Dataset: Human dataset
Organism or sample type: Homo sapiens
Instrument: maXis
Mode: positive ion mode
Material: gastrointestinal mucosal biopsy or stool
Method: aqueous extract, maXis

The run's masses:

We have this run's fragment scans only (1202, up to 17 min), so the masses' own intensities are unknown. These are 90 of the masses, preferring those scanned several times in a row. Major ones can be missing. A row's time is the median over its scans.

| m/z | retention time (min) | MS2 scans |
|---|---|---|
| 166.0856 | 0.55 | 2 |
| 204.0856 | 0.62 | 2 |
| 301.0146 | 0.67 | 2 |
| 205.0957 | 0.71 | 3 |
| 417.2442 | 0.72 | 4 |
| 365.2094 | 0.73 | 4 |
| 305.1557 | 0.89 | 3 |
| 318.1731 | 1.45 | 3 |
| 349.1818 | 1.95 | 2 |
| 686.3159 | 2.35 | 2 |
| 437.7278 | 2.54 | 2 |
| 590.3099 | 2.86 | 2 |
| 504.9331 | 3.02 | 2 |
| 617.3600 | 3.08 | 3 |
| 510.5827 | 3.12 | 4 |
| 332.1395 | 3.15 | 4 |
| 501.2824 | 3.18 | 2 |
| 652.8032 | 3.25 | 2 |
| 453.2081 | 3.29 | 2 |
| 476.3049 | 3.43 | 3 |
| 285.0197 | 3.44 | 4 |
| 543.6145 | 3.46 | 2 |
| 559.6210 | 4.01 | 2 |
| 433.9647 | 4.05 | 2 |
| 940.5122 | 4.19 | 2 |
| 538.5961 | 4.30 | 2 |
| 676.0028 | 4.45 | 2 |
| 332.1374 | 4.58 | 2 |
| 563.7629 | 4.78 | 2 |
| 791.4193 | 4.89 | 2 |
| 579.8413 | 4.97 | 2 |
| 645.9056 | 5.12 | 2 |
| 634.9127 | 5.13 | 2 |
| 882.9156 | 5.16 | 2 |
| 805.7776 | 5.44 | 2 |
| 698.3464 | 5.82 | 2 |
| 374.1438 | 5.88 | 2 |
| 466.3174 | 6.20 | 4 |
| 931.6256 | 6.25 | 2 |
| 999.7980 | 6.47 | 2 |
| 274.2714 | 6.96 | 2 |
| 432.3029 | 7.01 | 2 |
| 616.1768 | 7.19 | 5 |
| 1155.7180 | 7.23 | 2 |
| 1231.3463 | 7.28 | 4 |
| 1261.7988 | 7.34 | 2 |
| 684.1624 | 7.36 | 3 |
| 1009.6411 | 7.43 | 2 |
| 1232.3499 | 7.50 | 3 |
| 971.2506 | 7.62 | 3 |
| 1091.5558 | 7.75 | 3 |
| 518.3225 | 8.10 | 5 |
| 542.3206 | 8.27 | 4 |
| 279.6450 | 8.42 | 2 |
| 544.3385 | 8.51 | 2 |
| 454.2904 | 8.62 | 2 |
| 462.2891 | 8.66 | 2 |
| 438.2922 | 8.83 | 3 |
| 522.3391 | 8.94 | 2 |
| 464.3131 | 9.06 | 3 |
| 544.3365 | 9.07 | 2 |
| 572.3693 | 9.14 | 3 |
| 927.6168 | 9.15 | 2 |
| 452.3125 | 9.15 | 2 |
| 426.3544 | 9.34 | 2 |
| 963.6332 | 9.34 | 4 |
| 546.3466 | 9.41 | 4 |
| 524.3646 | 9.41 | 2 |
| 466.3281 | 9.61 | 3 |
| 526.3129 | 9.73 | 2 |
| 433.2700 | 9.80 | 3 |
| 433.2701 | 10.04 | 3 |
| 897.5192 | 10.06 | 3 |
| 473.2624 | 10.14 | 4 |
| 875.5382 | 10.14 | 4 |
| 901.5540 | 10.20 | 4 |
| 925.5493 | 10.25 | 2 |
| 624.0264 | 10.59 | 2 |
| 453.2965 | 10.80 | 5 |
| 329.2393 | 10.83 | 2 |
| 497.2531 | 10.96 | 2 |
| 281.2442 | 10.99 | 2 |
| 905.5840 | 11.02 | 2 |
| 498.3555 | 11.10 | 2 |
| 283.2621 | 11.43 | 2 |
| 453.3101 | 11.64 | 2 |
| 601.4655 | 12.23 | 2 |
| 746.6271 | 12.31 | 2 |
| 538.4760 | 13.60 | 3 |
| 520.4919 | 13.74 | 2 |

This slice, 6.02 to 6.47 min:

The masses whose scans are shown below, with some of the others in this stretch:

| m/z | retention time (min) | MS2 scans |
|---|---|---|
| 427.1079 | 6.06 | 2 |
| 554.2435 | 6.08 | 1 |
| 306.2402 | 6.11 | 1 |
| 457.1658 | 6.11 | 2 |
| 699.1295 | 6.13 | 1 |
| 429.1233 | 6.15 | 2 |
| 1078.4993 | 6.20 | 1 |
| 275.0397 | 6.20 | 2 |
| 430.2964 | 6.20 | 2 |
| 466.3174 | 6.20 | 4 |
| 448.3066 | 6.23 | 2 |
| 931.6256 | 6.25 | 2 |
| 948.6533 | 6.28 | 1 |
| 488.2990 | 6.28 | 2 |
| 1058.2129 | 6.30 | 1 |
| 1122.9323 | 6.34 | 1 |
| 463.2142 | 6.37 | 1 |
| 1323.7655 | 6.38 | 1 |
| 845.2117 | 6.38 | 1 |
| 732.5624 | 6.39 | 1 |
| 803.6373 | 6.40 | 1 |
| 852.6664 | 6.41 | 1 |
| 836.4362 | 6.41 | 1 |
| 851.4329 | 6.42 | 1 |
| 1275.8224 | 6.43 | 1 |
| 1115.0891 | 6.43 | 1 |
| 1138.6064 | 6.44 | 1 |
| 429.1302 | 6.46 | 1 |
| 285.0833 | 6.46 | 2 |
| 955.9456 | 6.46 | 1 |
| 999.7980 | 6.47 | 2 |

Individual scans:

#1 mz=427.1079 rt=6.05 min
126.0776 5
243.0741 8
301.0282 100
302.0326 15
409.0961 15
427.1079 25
Ion C15H14F3N8O4+; neutral C15H13F3N8O4, RDBE 12; structure open.
Assigned peaks: 427.1079 = precursor | 409.0961 = C15H12F3N8O3+ (H2O lost)

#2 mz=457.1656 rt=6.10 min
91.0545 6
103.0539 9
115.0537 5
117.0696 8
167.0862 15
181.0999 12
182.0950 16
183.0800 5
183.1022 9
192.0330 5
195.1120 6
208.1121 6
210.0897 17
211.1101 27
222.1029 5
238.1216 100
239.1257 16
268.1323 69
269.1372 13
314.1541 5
By mass alone: 117.0696 C9H9+, 115.0537 C9H7+, 103.0539 C8H7+, 91.0545 C7H7+.

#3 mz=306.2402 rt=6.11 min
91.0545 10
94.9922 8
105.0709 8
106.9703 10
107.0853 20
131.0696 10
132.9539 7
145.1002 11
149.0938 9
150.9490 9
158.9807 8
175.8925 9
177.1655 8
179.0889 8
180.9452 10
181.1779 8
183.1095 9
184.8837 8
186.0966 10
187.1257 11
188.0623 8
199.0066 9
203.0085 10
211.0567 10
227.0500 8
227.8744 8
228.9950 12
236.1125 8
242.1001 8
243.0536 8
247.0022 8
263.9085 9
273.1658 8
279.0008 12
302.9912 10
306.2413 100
Best ion formula, uncertain: C19H32NO2+. This scan alone may not settle the call.

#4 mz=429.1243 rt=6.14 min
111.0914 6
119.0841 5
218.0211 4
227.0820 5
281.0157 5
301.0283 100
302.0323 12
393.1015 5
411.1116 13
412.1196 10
Likely formula C17H18F6N2O4 ([M+H]+, ion C17H19F6N2O4+). (p = 0.74).
Structure candidates for C17H18F6N2O4 [M+H]+, most likely first: O=C(NCC1(O)C=CNCC1)c1cc(OCC(F)(F)F)ccc1OCC(F)(F)F (in silico), p=7% | O=C(NC1CCCCC1=NO)c1cc(OCC(F)(F)F)ccc1OCC(F)(F)F (in silico), p=5% | O=C(NCC1CCCC=[N+]1[O-])c1cc(OCC(F)(F)F)ccc1OCC(F)(F)F (in silico), p=5% | other, p=83%
Assigned peaks: 411.1116 = C17H17F6N2O3+ (H2O lost) | 393.1015 = C17H15F6N2O2+ (2 H2O lost) | 281.0157 = C9H5F4N2O4+ | 119.0841 = C9H11+ | 111.0914 = C6H11N2+

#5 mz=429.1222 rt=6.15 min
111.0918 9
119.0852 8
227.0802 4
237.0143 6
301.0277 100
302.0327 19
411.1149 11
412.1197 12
Likely formula C17H18F6N2O4 ([M+H]+, ion C17H19F6N2O4+). (p = 0.73).
Structure candidates for C17H18F6N2O4 [M+H]+, most likely first: O=C(NCC1(O)C=CNCC1)c1cc(OCC(F)(F)F)ccc1OCC(F)(F)F (in silico), p=7% | O=C(NC1CCCCC1=NO)c1cc(OCC(F)(F)F)ccc1OCC(F)(F)F (in silico), p=5% | O=C(NCC1CCCC=[N+]1[O-])c1cc(OCC(F)(F)F)ccc1OCC(F)(F)F (in silico), p=5% | other, p=83%
Assigned peaks: 411.1149 = C17H17F6N2O3+ (H2O lost) | 237.0143 = C9H5F4O3+ | 111.0918 = C6H11N2+

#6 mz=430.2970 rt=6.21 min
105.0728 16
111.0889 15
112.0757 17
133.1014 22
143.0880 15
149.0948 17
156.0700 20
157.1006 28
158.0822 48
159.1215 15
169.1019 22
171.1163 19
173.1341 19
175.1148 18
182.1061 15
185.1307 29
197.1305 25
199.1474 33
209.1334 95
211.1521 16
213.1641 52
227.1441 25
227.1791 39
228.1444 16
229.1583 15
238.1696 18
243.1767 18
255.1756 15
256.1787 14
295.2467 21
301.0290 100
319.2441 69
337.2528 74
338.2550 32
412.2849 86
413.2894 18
Best ion formula, uncertain: C26H40NO4+.

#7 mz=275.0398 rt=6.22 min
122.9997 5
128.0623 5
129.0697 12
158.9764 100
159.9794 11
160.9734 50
Best ion formula, uncertain: C16H13Cl2+. (p = 0.65).
Assigned peaks: 158.9764 = C7H5Cl2+ | 129.0697 = C10H9+ | 122.9997 = C7H4Cl+

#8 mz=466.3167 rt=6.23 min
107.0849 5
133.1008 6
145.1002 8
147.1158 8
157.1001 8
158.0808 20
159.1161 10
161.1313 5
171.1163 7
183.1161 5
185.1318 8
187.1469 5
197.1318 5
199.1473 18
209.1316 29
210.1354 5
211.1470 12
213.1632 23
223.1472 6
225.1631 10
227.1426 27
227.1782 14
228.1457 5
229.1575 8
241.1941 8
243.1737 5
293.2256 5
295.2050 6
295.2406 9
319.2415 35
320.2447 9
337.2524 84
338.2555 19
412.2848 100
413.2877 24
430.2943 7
Level 2: glycocholic acid | C26H43NO6 | [M+H]+ | C(=O)(CCC(C)C1CCC2C3C(O)CC4CC(O)CCC4(C)C3CC(O)C12C)NCC(=O)O Stereochemistry is not determined.
Assigned peaks: 412.2848 = C26H38NO3+ (3 H2O lost) | 337.2524 = C24H33O+ | 319.2415 = C24H31+ | 243.1737 = C17H23O+ | 241.1941 = C18H25+ | 229.1575 = C16H21O+ | 227.1782 = C17H23+ | 227.1426 = C16H19O+ | 225.1631 = C17H21+ | 223.1472 = C17H19+ | 213.1632 = C16H21+ | 211.1470 = C16H19+ | 209.1316 = C16H17+ | 199.1473 = C15H19+ | 197.1318 = C15H17+ | 187.1469 = C14H19+ | 185.1318 = C14H17+ | 183.1161 = C14H15+ | 171.1163 = C13H15+ | 161.1313 = C12H17+ | 159.1161 = C12H15+ | 158.0808 = C7H12NO3+ (*C(C)CCC(=O)NCC(=O)O) | 157.1001 = C12H13+ | 147.1158 = C11H15+ | 145.1002 = C11H13+ | 133.1008 = C10H13+ | 107.0849 = C8H11+

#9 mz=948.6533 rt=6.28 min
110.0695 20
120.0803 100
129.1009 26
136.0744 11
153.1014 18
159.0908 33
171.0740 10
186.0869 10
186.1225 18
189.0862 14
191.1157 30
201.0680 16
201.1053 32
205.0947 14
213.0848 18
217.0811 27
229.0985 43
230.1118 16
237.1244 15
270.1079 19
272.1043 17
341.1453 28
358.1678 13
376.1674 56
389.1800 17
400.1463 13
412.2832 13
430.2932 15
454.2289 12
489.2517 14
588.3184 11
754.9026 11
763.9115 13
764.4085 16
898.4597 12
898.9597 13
Best ion formula, uncertain: C52H90N3O12+. Another ion of the same compound would help confirm this. (p = 0.90).
Assigned peaks: 588.3184 = C32H46NO9+ | 430.2932 = C26H40NO4+ | 412.2832 = C26H38NO3+ | 400.1463 = C20H22N3O6+ | 389.1800 = C18H29O9+ | 358.1678 = C13H28NO10+ | 272.1043 = C19H14NO+ | 270.1079 = C11H16N3O5+ | 230.1118 = C9H16N3O4+ | 229.0985 = C18H13+ | 217.0811 = C8H13N2O5+ | 213.0848 = C9H13N2O4+ | 205.0947 = C11H13N2O2+ | 201.0680 = C16H9+ | 191.1157 = C11H15N2O+ | 189.0862 = C7H13N2O4+ | 186.1225 = C8H16N3O2+ | 186.0869 = C7H12N3O3+ | 171.0740 = C7H11N2O3+ | 159.0908 = C10H11N2+ | 153.1014 = C8H13N2O+ | 136.0744 = C8H10NO+ | 110.0695 = C5H8N3+

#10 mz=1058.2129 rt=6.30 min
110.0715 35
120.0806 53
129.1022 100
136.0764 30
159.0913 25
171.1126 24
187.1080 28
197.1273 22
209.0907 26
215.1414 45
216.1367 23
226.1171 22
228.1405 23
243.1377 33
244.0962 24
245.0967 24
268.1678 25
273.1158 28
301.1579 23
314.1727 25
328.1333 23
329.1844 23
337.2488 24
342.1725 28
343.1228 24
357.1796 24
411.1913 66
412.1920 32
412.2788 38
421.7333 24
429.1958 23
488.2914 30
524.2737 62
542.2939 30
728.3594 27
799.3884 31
Not annotated.

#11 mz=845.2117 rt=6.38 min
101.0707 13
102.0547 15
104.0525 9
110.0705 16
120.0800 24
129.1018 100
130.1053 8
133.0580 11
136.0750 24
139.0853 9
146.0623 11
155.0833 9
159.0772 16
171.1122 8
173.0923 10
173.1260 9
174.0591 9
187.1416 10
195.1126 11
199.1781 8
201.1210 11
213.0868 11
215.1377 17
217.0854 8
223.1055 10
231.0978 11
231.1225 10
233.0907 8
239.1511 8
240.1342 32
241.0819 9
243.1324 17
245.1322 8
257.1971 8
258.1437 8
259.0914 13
By mass alone: 102.0547 C4H8NO2+, 101.0707 C4H9N2O+.

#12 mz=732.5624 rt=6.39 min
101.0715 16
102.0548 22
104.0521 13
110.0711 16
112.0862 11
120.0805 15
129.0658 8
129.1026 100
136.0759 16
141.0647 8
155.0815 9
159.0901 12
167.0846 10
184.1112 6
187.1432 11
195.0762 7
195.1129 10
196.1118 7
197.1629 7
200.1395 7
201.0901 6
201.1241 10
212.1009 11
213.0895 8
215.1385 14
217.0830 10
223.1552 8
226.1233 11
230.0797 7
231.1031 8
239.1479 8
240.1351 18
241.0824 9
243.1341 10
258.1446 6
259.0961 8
By mass alone: 136.0759 C8H10NO+, 102.0548 C4H8NO2+, 101.0715 C4H9N2O+.

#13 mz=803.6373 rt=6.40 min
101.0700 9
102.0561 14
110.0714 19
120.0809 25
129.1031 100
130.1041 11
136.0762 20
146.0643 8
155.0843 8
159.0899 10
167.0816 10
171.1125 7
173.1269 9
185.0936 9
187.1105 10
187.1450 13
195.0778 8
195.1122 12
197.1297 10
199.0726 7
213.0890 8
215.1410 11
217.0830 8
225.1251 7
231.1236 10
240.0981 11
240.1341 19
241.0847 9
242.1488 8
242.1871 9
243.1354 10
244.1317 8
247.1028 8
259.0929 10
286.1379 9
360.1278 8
By mass alone: 136.0762 C8H10NO+, 101.0700 C4H9N2O+.

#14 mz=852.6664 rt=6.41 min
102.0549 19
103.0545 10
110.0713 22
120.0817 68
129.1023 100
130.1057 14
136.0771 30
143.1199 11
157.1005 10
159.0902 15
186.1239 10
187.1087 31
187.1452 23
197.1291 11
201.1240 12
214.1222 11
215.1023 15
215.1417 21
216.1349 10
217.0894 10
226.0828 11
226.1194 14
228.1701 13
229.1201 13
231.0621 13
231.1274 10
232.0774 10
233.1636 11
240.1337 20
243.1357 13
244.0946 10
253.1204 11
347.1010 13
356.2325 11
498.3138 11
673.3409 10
By mass alone: 157.1005 C12H13+, 103.0545 C8H7+, 102.0549 C4H8NO2+.

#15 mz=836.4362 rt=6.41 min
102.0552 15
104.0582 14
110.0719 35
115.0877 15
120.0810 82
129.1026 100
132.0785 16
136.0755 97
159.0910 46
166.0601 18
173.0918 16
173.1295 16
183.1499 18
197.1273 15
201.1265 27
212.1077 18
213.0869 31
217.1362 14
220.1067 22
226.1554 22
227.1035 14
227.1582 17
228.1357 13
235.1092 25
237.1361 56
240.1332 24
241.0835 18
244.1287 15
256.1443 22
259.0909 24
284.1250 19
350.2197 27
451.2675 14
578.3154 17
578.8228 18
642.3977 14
By mass alone: 102.0552 C4H8NO2+.

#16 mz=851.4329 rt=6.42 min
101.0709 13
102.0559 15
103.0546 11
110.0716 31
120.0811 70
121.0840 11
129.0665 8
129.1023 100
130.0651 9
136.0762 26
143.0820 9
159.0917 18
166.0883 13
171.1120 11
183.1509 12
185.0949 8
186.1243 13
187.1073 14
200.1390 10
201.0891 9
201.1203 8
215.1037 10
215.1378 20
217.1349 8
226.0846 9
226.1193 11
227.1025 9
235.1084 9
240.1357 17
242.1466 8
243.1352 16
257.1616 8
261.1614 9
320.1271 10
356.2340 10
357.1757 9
By mass alone: 130.0651 C9H8N+, 103.0546 C8H7+, 101.0709 C4H9N2O+.

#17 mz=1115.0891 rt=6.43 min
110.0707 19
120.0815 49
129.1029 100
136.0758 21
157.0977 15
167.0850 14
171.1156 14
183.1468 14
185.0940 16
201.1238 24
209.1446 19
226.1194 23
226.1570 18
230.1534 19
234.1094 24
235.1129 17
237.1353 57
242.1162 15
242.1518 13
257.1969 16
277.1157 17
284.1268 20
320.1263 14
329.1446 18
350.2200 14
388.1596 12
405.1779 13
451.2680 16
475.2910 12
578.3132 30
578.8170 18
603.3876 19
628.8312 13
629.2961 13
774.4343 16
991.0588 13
By mass alone: 136.0758 C8H10NO+.

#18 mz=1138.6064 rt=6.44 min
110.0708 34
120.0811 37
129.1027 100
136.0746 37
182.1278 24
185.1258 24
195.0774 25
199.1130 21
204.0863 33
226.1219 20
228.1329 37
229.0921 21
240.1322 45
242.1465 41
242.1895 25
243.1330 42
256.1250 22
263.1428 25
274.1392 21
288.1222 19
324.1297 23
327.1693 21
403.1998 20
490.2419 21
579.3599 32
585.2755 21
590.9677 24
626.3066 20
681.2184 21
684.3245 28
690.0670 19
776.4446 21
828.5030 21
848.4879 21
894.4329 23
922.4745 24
No annotation.

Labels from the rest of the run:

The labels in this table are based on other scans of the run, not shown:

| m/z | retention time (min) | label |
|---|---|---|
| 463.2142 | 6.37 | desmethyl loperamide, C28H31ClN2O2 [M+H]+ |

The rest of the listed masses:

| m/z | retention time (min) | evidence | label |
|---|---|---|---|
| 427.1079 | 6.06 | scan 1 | C15H14F3N8O4+ |
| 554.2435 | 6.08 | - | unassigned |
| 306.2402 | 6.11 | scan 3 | tentatively C19H32NO2+ |
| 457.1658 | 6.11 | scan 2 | unassigned |
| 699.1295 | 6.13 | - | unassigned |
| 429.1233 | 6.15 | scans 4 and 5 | probably C17H18F6N2O4 [M+H]+ |
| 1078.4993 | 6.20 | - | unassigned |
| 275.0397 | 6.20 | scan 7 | tentatively C16H13Cl2+ |
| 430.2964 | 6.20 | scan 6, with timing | probably [M+H-2H2O]+ of the molecule that gives 466.3174 (putatively glycocholic acid) |
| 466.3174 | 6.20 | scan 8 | putatively glycocholic acid, C26H43NO6 [M+H]+ |
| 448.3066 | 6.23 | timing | probably [M+H-H2O]+ of the molecule that gives 466.3174 (putatively glycocholic acid) |
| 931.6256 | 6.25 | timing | probably [2M+H]+ of the molecule that gives 466.3174 (putatively glycocholic acid) |
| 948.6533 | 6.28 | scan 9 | tentatively C52H90N3O12+ |
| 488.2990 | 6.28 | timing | probably [M+Na]+ of the molecule that gives 466.3174 (putatively glycocholic acid) |
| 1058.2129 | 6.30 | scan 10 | unassigned |
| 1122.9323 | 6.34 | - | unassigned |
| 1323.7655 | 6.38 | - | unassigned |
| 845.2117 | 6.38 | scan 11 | unassigned |
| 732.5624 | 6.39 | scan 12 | unassigned |
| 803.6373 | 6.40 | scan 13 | unassigned |
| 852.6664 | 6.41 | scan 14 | unassigned |
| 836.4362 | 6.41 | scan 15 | unassigned |
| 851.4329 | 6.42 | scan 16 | unassigned |
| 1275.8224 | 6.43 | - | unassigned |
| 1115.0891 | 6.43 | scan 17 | unassigned |
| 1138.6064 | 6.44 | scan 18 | unassigned |
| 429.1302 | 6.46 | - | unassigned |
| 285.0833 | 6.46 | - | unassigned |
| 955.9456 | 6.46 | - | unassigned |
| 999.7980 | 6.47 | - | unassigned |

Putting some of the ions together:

- At 6.20 min, 5 masses probably come from one molecule, putatively glycocholic acid (C26H43NO6): 466.3174 [M+H]+, 488.2990 [M+Na]+, 448.3066 [M+H-H2O]+, 430.2964 [M+H-2H2O]+ and 931.6256 [2M+H]+.